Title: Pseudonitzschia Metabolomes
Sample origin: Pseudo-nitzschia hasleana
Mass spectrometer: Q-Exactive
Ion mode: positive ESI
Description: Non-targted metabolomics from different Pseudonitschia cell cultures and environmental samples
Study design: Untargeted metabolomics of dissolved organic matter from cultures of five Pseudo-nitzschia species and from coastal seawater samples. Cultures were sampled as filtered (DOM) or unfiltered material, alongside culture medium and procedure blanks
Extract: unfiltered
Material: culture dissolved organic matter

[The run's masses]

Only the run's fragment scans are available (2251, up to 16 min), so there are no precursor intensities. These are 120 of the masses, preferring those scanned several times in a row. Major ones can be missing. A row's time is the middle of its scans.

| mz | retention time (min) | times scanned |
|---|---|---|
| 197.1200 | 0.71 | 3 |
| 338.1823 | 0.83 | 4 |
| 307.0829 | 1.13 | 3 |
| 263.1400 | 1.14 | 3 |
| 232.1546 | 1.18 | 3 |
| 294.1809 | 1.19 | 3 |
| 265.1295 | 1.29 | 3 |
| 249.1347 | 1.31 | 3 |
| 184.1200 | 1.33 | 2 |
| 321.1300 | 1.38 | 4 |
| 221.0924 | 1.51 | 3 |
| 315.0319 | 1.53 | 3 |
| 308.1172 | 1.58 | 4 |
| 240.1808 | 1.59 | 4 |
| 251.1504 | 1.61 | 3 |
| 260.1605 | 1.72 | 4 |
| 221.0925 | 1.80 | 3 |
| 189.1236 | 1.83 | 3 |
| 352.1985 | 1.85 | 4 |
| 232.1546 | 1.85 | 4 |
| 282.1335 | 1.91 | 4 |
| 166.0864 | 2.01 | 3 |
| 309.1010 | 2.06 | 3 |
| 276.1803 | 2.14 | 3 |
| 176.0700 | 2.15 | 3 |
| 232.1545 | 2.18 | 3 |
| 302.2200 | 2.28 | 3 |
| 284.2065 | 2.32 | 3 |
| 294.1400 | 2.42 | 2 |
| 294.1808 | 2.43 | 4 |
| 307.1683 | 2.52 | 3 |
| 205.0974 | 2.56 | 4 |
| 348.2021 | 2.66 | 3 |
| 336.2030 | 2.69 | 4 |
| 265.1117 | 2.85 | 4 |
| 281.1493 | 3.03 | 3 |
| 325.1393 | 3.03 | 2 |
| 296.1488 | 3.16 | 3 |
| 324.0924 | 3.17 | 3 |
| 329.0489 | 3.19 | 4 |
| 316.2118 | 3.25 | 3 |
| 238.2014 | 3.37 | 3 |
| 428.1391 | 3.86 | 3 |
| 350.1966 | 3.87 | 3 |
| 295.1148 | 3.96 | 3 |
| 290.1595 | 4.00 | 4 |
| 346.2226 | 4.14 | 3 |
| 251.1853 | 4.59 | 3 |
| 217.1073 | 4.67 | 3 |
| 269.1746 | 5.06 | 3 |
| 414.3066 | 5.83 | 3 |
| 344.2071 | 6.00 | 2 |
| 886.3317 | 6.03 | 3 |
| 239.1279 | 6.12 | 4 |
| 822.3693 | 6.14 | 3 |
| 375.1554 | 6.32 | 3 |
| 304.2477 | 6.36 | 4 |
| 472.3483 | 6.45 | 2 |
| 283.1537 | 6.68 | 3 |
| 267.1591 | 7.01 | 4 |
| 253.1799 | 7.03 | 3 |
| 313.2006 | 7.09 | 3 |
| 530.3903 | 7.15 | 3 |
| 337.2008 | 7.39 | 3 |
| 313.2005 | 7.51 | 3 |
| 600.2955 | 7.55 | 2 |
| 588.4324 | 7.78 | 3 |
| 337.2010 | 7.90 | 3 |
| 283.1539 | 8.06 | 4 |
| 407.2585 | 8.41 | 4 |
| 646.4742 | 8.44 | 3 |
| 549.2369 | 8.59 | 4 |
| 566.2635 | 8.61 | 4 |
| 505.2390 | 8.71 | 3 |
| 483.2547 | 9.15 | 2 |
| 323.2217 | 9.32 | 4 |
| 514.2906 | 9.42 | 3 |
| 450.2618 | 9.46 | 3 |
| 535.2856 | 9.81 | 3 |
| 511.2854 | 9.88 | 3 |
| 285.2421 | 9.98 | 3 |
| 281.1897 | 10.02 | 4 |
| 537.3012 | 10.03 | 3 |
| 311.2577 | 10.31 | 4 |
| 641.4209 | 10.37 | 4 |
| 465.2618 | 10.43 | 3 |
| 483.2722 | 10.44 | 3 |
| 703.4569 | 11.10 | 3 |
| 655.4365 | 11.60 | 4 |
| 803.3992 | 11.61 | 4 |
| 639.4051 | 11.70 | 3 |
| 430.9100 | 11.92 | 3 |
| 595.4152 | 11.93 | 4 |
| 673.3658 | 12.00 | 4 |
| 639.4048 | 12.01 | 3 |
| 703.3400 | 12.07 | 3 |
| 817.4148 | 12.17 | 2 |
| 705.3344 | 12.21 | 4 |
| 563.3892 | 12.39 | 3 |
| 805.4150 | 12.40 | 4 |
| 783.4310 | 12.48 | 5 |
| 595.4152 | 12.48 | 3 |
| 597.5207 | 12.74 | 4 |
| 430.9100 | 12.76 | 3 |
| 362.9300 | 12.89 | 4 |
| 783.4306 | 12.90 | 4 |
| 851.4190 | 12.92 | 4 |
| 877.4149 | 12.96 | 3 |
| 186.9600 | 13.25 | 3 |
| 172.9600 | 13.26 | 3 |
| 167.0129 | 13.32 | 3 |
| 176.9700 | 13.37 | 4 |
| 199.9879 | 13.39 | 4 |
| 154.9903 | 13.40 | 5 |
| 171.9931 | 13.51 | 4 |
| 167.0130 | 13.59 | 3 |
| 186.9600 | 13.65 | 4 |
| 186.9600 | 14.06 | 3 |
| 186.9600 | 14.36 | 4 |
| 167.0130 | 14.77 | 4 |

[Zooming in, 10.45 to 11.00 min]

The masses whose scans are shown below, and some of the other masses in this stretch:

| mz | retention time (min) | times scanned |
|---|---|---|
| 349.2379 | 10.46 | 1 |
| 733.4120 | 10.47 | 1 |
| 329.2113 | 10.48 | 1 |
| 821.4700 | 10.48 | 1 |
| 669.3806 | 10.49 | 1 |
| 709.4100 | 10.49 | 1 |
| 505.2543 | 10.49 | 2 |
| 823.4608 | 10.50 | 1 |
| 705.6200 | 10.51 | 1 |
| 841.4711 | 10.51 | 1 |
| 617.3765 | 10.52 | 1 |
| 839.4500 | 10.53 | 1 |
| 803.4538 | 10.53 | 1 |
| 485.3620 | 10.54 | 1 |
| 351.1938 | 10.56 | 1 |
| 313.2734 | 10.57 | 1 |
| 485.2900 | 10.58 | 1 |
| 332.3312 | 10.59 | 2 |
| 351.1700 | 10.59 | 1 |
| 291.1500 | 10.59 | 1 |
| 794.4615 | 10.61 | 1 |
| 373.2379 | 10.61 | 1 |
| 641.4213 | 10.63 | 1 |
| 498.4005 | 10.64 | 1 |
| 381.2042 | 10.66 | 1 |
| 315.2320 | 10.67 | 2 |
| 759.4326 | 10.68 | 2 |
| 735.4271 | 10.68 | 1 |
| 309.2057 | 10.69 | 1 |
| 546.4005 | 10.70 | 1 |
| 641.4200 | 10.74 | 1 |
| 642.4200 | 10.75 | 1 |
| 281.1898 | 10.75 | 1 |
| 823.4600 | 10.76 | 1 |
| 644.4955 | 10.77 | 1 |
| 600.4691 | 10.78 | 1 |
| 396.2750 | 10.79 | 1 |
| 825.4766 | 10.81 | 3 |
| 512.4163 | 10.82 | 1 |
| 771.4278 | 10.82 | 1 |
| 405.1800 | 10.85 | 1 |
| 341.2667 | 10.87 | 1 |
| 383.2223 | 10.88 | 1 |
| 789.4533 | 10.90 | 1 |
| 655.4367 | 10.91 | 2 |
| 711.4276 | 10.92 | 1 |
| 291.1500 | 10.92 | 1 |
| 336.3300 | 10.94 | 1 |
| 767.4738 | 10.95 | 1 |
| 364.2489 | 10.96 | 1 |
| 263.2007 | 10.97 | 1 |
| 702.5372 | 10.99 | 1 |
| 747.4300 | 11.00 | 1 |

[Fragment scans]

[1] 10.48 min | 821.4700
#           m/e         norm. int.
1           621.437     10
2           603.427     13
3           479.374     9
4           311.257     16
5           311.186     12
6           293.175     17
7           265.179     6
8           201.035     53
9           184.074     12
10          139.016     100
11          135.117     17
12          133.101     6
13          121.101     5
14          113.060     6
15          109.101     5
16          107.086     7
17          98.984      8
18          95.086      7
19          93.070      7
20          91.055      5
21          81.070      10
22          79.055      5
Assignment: Fragments with one fitting formula: 135.117 C10H15+, 133.101 C10H13+, 121.101 C9H13+, 113.060 C6H9O2+, 109.101 C8H13+, 107.086 C8H11+, 95.086 C7H11+, 93.070 C7H9+, 81.070 C6H9+, 79.055 C6H7+. Formula: undetermined. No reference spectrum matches.

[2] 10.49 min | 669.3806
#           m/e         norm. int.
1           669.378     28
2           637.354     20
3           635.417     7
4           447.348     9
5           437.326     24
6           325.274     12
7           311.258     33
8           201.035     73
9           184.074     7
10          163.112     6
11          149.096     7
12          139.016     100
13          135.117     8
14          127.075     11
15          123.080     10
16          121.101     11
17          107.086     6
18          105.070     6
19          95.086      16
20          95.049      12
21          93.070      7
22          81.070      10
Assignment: Precursor loses CH4O to 637.354. Fragments with one fitting formula: 163.112 C11H15O+, 149.096 C10H13O+, 135.117 C10H15+, 127.075 C7H11O2+, 123.080 C8H11O+, 121.101 C9H13+, 107.086 C8H11+, 105.070 C8H9+, 95.086 C7H11+, 95.049 C6H7O+, 93.070 C7H9+, 81.070 C6H9+. Formula: undetermined. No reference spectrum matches.

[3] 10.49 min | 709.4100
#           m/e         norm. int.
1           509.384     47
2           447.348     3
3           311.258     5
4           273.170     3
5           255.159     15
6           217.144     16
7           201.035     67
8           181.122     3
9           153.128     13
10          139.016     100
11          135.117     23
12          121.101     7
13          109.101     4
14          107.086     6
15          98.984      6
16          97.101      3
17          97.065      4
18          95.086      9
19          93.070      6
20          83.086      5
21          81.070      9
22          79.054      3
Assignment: Fragments with one fitting formula: 153.128 C10H17O+, 135.117 C10H15+, 121.101 C9H13+, 107.086 C8H11+, 95.086 C7H11+, 93.070 C7H9+, 81.070 C6H9+. Formula: undetermined. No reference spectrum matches.

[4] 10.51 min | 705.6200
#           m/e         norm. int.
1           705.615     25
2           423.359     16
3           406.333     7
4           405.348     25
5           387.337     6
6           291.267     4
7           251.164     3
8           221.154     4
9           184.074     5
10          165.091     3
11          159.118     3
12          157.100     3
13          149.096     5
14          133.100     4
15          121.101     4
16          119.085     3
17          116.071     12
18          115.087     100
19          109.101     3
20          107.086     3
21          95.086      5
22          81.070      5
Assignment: Fragments with one fitting formula: 116.071 C5H10NO2+, 115.087 C5H11N2O+, 95.086 C7H11+. Formula: undetermined. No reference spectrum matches.

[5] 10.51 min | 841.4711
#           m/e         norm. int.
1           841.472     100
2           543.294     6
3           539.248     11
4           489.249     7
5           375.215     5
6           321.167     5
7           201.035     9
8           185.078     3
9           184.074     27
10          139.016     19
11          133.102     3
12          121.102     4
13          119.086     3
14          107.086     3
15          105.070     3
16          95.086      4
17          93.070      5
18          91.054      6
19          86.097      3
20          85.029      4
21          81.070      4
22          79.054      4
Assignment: Fragments with one fitting formula: 133.102 C10H13+, 121.102 C9H13+, 119.086 C9H11+, 107.086 C8H11+, 105.070 C8H9+, 95.086 C7H11+, 93.070 C7H9+, 91.054 C7H7+, 86.097 C5H12N+, 85.029 C4H5O2+, 81.070 C6H9+, 79.054 C6H7+. Formula: undetermined. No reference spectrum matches.

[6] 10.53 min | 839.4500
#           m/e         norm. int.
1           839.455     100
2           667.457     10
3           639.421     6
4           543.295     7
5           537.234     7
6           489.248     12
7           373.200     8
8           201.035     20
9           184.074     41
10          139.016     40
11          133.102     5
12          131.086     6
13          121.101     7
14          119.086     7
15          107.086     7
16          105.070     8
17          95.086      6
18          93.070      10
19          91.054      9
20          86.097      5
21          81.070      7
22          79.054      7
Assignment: Fragments with one fitting formula: 133.102 C10H13+, 131.086 C10H11+, 121.101 C9H13+, 119.086 C9H11+, 107.086 C8H11+, 105.070 C8H9+, 95.086 C7H11+, 93.070 C7H9+, 91.054 C7H7+, 86.097 C5H12N+, 81.070 C6H9+, 79.054 C6H7+. Formula: undetermined. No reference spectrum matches.

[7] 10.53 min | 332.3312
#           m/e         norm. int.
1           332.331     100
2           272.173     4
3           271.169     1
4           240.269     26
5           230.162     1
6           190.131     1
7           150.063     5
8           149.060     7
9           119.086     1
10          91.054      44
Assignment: Ion formula C23H42N+; adduct and structure open. Class: Benzene and substituted derivatives.
Peak assignments:
- 91.054 C7H7+
- 240.269 C16H34N+ (C7H8 lost)
- 332.331 C23H42N+ precursor

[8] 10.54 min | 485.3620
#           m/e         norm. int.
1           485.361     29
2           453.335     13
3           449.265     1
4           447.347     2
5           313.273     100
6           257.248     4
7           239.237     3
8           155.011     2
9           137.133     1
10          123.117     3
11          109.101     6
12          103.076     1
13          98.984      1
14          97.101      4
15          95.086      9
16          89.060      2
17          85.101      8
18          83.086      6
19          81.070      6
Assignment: Formula candidates: C31H49O4+, score 0.64. Under C31H49O4+: fragments: 313.273 C19H37O3+, 257.248 C16H33O2+, 109.101 C8H13+, 95.086 C7H11+, 85.101 C6H13+, 83.086 C6H11+, 81.070 C6H9+. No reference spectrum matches.

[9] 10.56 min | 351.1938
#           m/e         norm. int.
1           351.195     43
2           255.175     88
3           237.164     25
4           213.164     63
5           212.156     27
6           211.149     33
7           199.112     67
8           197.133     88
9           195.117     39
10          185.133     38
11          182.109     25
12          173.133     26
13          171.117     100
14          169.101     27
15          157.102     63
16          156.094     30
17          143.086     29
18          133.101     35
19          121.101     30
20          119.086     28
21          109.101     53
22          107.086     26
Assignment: Tentative composition C21H28NaO3+. This ion alone may not settle the call.
Peak assignments:
- 107.086 C8H11+
- 109.101 C8H13+
- 119.086 C9H11+
- 121.101 C9H13+
- 133.101 C10H13+
- 143.086 C11H11+
- 156.094 C12H12+•
- 157.102 C12H13+
- 169.101 C13H13+
- 171.117 C13H15+
- 173.133 C13H17+
- 182.109 C14H14+•
- 185.133 C14H17+
- 195.117 C15H15+
- 197.133 C15H17+
- 199.112 C14H15O+
- 211.149 C16H19+
- 212.156 C16H20+•
- 213.164 C16H21+
- 237.164 C18H21+
- 255.175 C18H23O+ (C3H5NaO2 lost)
- 351.195 C21H28NaO3+ precursor

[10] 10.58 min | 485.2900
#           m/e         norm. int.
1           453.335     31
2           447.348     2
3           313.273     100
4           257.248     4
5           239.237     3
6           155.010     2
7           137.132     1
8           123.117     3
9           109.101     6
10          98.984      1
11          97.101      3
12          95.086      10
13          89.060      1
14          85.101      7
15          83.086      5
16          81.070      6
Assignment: Tentatively the lipid LPG 16:0 (C22H45O9P, [M+H]+).
Peak assignments:
- 81.070 C6H9+
- 83.086 C6H11+
- 85.101 C6H13+
- 95.086 C7H11+
- 109.101 C8H13+
- 313.273 C19H37O3+

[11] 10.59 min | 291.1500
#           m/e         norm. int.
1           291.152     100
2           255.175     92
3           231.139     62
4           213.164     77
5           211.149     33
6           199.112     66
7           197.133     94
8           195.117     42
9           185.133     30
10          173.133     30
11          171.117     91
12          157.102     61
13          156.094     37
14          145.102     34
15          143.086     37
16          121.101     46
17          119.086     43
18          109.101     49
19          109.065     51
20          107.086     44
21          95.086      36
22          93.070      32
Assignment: Fragments with one fitting formula: 173.133 C13H17+, 171.117 C13H15+, 157.102 C12H13+, 145.102 C11H13+, 143.086 C11H11+, 121.101 C9H13+, 119.086 C9H11+, 109.101 C8H13+, 109.065 C7H9O+, 107.086 C8H11+, 95.086 C7H11+, 93.070 C7H9+. Formula: undetermined. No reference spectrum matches.

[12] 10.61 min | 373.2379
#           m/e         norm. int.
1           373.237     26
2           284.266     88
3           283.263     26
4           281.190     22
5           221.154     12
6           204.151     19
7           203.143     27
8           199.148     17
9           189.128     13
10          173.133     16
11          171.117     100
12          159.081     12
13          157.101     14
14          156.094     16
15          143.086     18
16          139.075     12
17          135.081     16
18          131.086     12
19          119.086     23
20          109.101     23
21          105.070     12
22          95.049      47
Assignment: Ion formula C23H33O4+; adduct and structure open.
Peak assignments:
- 95.049 C6H7O+
- 105.070 C8H9+
- 109.101 C8H13+
- 119.086 C9H11+
- 131.086 C10H11+
- 135.081 C9H11O+
- 139.075 C8H11O2+
- 143.086 C11H11+
- 156.094 C12H12+•
- 157.101 C12H13+
- 159.081 C11H11O+
- 171.117 C13H15+
- 173.133 C13H17+
- 189.128 C13H17O+
- 199.148 C15H19+
- 203.143 C14H19O+
- 204.151 C14H20O+•
- 221.154 C14H21O2+
- 281.190 C20H25O+ (C3H8O3 lost)
- 373.237 C23H33O4+ precursor

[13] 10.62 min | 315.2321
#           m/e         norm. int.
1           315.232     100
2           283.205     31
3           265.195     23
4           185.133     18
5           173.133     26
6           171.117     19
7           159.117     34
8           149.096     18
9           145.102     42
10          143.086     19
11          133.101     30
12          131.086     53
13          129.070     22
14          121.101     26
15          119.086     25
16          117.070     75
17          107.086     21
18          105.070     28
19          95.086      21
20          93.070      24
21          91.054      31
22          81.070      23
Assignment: Tentatively the lipid FA 20:5;O methyl ester (C21H32O3, [M+H-H2O]+).
Peak assignments:
- 81.070 C6H9+
- 91.054 C7H7+
- 93.070 C7H9+
- 95.086 C7H11+
- 105.070 C8H9+
- 107.086 C8H11+
- 117.070 C9H9+
- 119.086 C9H11+
- 121.101 C9H13+
- 129.070 C10H9+
- 131.086 C10H11+
- 133.101 C10H13+
- 143.086 C11H11+
- 145.102 C11H13+
- 149.096 C10H13O+
- 159.117 C12H15+
- 171.117 C13H15+
- 173.133 C13H17+
- 185.133 C14H17+
- 265.195 C20H25+
- 283.205 C20H27O+ (CH4O lost)
- 315.232 C21H31O2+ precursor

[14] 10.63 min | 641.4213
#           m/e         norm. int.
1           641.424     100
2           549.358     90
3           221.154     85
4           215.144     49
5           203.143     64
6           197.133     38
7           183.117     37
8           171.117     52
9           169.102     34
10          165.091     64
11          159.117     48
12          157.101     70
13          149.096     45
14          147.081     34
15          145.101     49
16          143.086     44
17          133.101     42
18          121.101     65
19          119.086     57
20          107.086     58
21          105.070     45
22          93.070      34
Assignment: Ion formula C42H57O5+; adduct and structure open. Class: Prenol lipids.
Peak assignments:
- 93.070 C7H9+
- 105.070 C8H9+
- 107.086 C8H11+
- 119.086 C9H11+
- 121.101 C9H13+
- 133.101 C10H13+
- 143.086 C11H11+
- 145.101 C11H13+
- 147.081 C10H11O+
- 149.096 C10H13O+
- 157.101 C12H13+
- 159.117 C12H15+
- 165.091 C10H13O2+
- 169.102 C13H13+
- 171.117 C13H15+
- 183.117 C14H15+
- 197.133 C15H17+
- 203.143 C14H19O+
- 215.144 C15H19O+
- 221.154 C14H21O2+
- 549.358 C35H49O5+ (C7H8 lost)
- 641.424 C42H57O5+ precursor
Possible structures for C42H58O6 [M+H-H2O]+ (probability):
- Fucoxanthin, CC(=O)OC1CC(C)(C)C(=C=CC(C)=CC=CC(C)=CC=CC=C(C)C=CC=C(C)C(=O)CC23OC2(C)CC(O)CC3(C)C)C(C)(O)C1 (0.23)
- not listed (0.77)

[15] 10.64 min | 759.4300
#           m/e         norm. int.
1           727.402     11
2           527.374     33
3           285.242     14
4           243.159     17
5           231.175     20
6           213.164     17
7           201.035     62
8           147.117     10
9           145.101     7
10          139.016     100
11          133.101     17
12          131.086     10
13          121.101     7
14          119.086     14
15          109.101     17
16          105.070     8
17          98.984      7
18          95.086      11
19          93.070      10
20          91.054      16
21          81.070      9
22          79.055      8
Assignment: Fragments with one fitting formula: 147.117 C11H15+, 145.101 C11H13+, 133.101 C10H13+, 131.086 C10H11+, 121.101 C9H13+, 119.086 C9H11+, 109.101 C8H13+, 105.070 C8H9+, 95.086 C7H11+, 93.070 C7H9+, 91.054 C7H7+, 81.070 C6H9+, 79.055 C6H7+. Formula: undetermined. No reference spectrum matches.

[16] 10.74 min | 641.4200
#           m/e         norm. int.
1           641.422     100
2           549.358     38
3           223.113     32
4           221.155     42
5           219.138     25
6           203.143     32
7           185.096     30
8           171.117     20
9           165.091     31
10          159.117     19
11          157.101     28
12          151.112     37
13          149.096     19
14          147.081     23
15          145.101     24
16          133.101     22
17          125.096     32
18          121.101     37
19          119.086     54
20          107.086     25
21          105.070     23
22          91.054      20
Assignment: Ion formula C42H57O5+; adduct and structure open.
Peak assignments:
- 91.054 C7H7+
- 105.070 C8H9+
- 107.086 C8H11+
- 119.086 C9H11+
- 121.101 C9H13+
- 125.096 C8H13O+
- 133.101 C10H13+
- 145.101 C11H13+
- 147.081 C10H11O+
- 149.096 C10H13O+
- 151.112 C10H15O+
- 157.101 C12H13+
- 159.117 C12H15+
- 165.091 C10H13O2+
- 171.117 C13H15+
- 185.096 C13H13O+
- 203.143 C14H19O+
- 219.138 C14H19O2+
- 223.113 C16H15O+
- 549.358 C35H49O5+ (C7H8 lost)
- 641.422 C42H57O5+ precursor
Possible structures for C42H58O6 [M+H-H2O]+ (probability):
- Fucoxanthin, CC(=O)OC1CC(C)(C)C(=C=CC(C)=CC=CC(C)=CC=CC=C(C)C=CC=C(C)C(=O)CC23OC2(C)CC(O)CC3(C)C)C(C)(O)C1 (0.23)
- not listed (0.77)

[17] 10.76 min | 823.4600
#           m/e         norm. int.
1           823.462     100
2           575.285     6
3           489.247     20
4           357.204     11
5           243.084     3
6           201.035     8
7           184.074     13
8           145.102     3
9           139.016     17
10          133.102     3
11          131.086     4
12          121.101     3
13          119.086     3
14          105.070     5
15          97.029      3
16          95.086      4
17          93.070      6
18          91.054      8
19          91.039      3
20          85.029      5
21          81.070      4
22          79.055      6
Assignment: Fragments with one fitting formula: 145.102 C11H13+, 133.102 C10H13+, 131.086 C10H11+, 121.101 C9H13+, 119.086 C9H11+, 105.070 C8H9+, 97.029 C5H5O2+, 95.086 C7H11+, 93.070 C7H9+, 91.054 C7H7+, 91.039 C3H7O3+, 85.029 C4H5O2+, 81.070 C6H9+, 79.055 C6H7+. Formula: undetermined. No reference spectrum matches.

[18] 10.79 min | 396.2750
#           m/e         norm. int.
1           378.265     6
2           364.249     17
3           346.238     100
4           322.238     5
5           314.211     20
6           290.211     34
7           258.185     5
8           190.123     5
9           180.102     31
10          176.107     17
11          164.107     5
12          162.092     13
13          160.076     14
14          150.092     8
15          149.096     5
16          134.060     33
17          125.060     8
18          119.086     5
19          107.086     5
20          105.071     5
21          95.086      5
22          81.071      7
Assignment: Likely formula C22H37NO5 ([M+H]+, ion C22H38NO5+).
Peak assignments:
- 95.086 C7H11+
- 107.086 C8H11+
- 119.086 C9H11+
- 125.060 C7H9O2+
- 134.060 C8H8NO+
- 149.096 C10H13O+
- 150.092 C9H12NO+
- 160.076 C10H10NO+
- 162.092 C10H12NO+
- 164.107 C10H14NO+
- 176.107 C11H14NO+
- 180.102 C10H14NO2+
- 190.123 C12H16NO+
- 290.211 C18H28NO2+
- 314.211 C20H28NO2+
- 322.238 C19H32NO3+ (C3H6O2 lost)
- 346.238 C21H32NO3+
- 364.249 C21H34NO4+ (CH4O lost)
- 378.265 C22H36NO4+ (H2O lost)

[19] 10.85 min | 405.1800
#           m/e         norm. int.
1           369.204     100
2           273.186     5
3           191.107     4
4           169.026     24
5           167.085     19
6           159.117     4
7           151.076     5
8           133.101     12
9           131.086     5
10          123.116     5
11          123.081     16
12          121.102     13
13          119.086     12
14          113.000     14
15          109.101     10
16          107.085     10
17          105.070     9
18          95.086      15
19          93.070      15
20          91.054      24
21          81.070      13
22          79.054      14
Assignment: Tentative composition C21H31ClNaO4+.
Peak assignments:
- 79.054 C6H7+
- 81.070 C6H9+
- 91.054 C7H7+
- 93.070 C7H9+
- 95.086 C7H11+
- 105.070 C8H9+
- 107.085 C8H11+
- 109.101 C8H13+
- 119.086 C9H11+
- 121.102 C9H13+
- 123.081 C8H11O+
- 123.116 C9H15+
- 131.086 C10H11+
- 133.101 C10H13+
- 151.076 C9H11O2+
- 159.117 C12H15+
- 167.085 C13H11+
- 191.107 C12H15O2+
- 369.204 C21H30NaO4+ (HCl lost)

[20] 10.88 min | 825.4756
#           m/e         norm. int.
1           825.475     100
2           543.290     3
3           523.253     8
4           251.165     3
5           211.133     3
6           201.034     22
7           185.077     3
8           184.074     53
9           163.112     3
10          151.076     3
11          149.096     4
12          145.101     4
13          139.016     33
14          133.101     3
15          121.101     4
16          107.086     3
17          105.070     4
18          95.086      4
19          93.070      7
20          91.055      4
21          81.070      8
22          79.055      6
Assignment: Fragments with one fitting formula: 163.112 C11H15O+, 149.096 C10H13O+, 145.101 C11H13+, 133.101 C10H13+, 121.101 C9H13+, 107.086 C8H11+, 105.070 C8H9+, 95.086 C7H11+, 93.070 C7H9+, 91.055 C7H7+, 81.070 C6H9+, 79.055 C6H7+. Formula: undetermined. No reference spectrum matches.

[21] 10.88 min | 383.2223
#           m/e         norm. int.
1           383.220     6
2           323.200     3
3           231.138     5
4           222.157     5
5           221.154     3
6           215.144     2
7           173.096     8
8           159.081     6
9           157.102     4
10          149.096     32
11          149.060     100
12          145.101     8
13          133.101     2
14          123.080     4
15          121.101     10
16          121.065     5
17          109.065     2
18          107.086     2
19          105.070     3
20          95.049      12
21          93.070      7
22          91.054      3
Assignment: Ion formula C24H31O4+; adduct and structure open.
Peak assignments:
- 93.070 C7H9+
- 95.049 C6H7O+
- 121.065 C8H9O+
- 121.101 C9H13+
- 145.101 C11H13+
- 149.060 C9H9O2+
- 149.096 C10H13O+
- 159.081 C11H11O+
- 173.096 C12H13O+
- 231.138 C15H19O2+
- 383.220 C24H31O4+ precursor

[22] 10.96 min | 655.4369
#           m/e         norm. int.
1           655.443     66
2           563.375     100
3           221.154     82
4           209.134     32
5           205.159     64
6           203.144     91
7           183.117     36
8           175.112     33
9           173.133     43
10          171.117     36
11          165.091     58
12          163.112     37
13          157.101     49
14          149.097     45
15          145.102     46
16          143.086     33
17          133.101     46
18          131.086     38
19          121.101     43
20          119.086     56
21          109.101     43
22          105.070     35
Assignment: Formula candidates: C43H59O5+, score 0.61. Top candidate: [M+H]+ of C43H58O5. Under C43H59O5+: assigned product ions: 563.375 C36H51O5+, 221.154 C14H21O2+, 205.159 C14H21O+, 203.144 C14H19O+, 183.117 C14H15+, 175.112 C12H15O+, 173.133 C13H17+, 171.117 C13H15+, 165.091 C10H13O2+, 163.112 C11H15O+, 157.101 C12H13+, 149.097 C10H13O+, 145.102 C11H13+, 143.086 C11H11+, 133.101 C10H13+, 131.086 C10H11+, 121.101 C9H13+, 119.086 C9H11+, 109.101 C8H13+, 105.070 C8H9+. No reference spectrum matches. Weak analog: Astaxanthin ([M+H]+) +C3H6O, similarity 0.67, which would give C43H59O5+.

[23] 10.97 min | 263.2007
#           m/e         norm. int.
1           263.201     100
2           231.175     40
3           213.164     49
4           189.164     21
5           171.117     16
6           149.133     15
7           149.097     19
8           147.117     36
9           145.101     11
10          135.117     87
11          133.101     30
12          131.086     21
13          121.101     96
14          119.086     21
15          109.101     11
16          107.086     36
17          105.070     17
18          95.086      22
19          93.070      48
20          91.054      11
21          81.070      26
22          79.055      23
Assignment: Ion formula C17H27O2+; adduct and structure open.
Peak assignments:
- 79.055 C6H7+
- 81.070 C6H9+
- 91.054 C7H7+
- 93.070 C7H9+
- 95.086 C7H11+
- 105.070 C8H9+
- 107.086 C8H11+
- 109.101 C8H13+
- 119.086 C9H11+
- 121.101 C9H13+
- 131.086 C10H11+
- 133.101 C10H13+
- 135.117 C10H15+
- 145.101 C11H13+
- 147.117 C11H15+
- 149.097 C10H13O+
- 149.133 C11H17+
- 189.164 C14H21+ (C3H6O2 lost)
- 213.164 C16H21+
- 231.175 C16H23O+ (CH4O lost)
- 263.201 C17H27O2+ precursor

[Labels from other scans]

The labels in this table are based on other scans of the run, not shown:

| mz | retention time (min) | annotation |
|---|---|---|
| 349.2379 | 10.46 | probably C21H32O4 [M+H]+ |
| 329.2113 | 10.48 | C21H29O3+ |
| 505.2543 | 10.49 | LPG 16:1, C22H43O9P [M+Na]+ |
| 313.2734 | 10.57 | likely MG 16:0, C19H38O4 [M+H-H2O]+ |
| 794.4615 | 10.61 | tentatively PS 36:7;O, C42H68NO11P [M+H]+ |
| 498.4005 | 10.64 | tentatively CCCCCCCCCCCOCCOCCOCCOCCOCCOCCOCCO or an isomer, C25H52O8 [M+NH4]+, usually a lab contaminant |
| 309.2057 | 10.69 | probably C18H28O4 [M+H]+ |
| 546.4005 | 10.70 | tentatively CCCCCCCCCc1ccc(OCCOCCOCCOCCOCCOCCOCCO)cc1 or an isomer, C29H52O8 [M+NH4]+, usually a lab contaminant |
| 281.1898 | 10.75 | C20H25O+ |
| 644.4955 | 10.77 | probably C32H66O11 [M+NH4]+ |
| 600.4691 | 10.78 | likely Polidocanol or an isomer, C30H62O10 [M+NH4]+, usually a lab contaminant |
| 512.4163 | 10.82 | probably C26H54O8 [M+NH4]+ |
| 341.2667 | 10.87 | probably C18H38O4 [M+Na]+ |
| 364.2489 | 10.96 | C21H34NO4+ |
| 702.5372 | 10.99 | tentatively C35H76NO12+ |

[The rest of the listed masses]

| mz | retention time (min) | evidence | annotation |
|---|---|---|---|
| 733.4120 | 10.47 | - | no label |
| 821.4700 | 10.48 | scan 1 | no label |
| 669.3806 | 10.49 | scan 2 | no label |
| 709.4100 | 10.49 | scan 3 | no label |
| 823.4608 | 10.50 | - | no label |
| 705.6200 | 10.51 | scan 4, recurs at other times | no label (perhaps background, or a peak's tail) |
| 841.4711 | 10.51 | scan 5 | no label |
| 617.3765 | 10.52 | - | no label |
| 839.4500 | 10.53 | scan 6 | no label |
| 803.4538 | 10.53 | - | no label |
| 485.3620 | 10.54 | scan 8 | no label |
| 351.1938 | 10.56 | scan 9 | tentatively C21H28NaO3+ |
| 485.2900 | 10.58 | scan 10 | tentatively LPG 16:0, C22H45O9P [M+H]+ |
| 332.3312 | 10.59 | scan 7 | C23H42N+ |
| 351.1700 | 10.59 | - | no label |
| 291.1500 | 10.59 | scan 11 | no label |
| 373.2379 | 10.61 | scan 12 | C23H33O4+ |
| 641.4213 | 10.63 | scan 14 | C42H57O5+ |
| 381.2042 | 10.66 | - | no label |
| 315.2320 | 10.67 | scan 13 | tentatively FA 20:5;O methyl ester, C21H32O3 [M+H-H2O]+ |
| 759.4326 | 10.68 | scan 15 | no label |
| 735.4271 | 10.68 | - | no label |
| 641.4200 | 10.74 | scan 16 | C42H57O5+ |
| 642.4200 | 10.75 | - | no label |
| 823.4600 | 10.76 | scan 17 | no label |
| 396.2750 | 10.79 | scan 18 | probably C22H37NO5 [M+H]+ |
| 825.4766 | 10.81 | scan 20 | no label |
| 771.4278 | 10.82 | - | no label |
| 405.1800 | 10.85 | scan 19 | tentatively C21H31ClNaO4+ |
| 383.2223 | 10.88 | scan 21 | C24H31O4+ |
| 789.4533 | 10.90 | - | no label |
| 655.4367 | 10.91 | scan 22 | no label |
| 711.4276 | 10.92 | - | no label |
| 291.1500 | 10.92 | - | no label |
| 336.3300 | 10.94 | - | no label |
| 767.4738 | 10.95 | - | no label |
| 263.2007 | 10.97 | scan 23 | C17H27O2+ |
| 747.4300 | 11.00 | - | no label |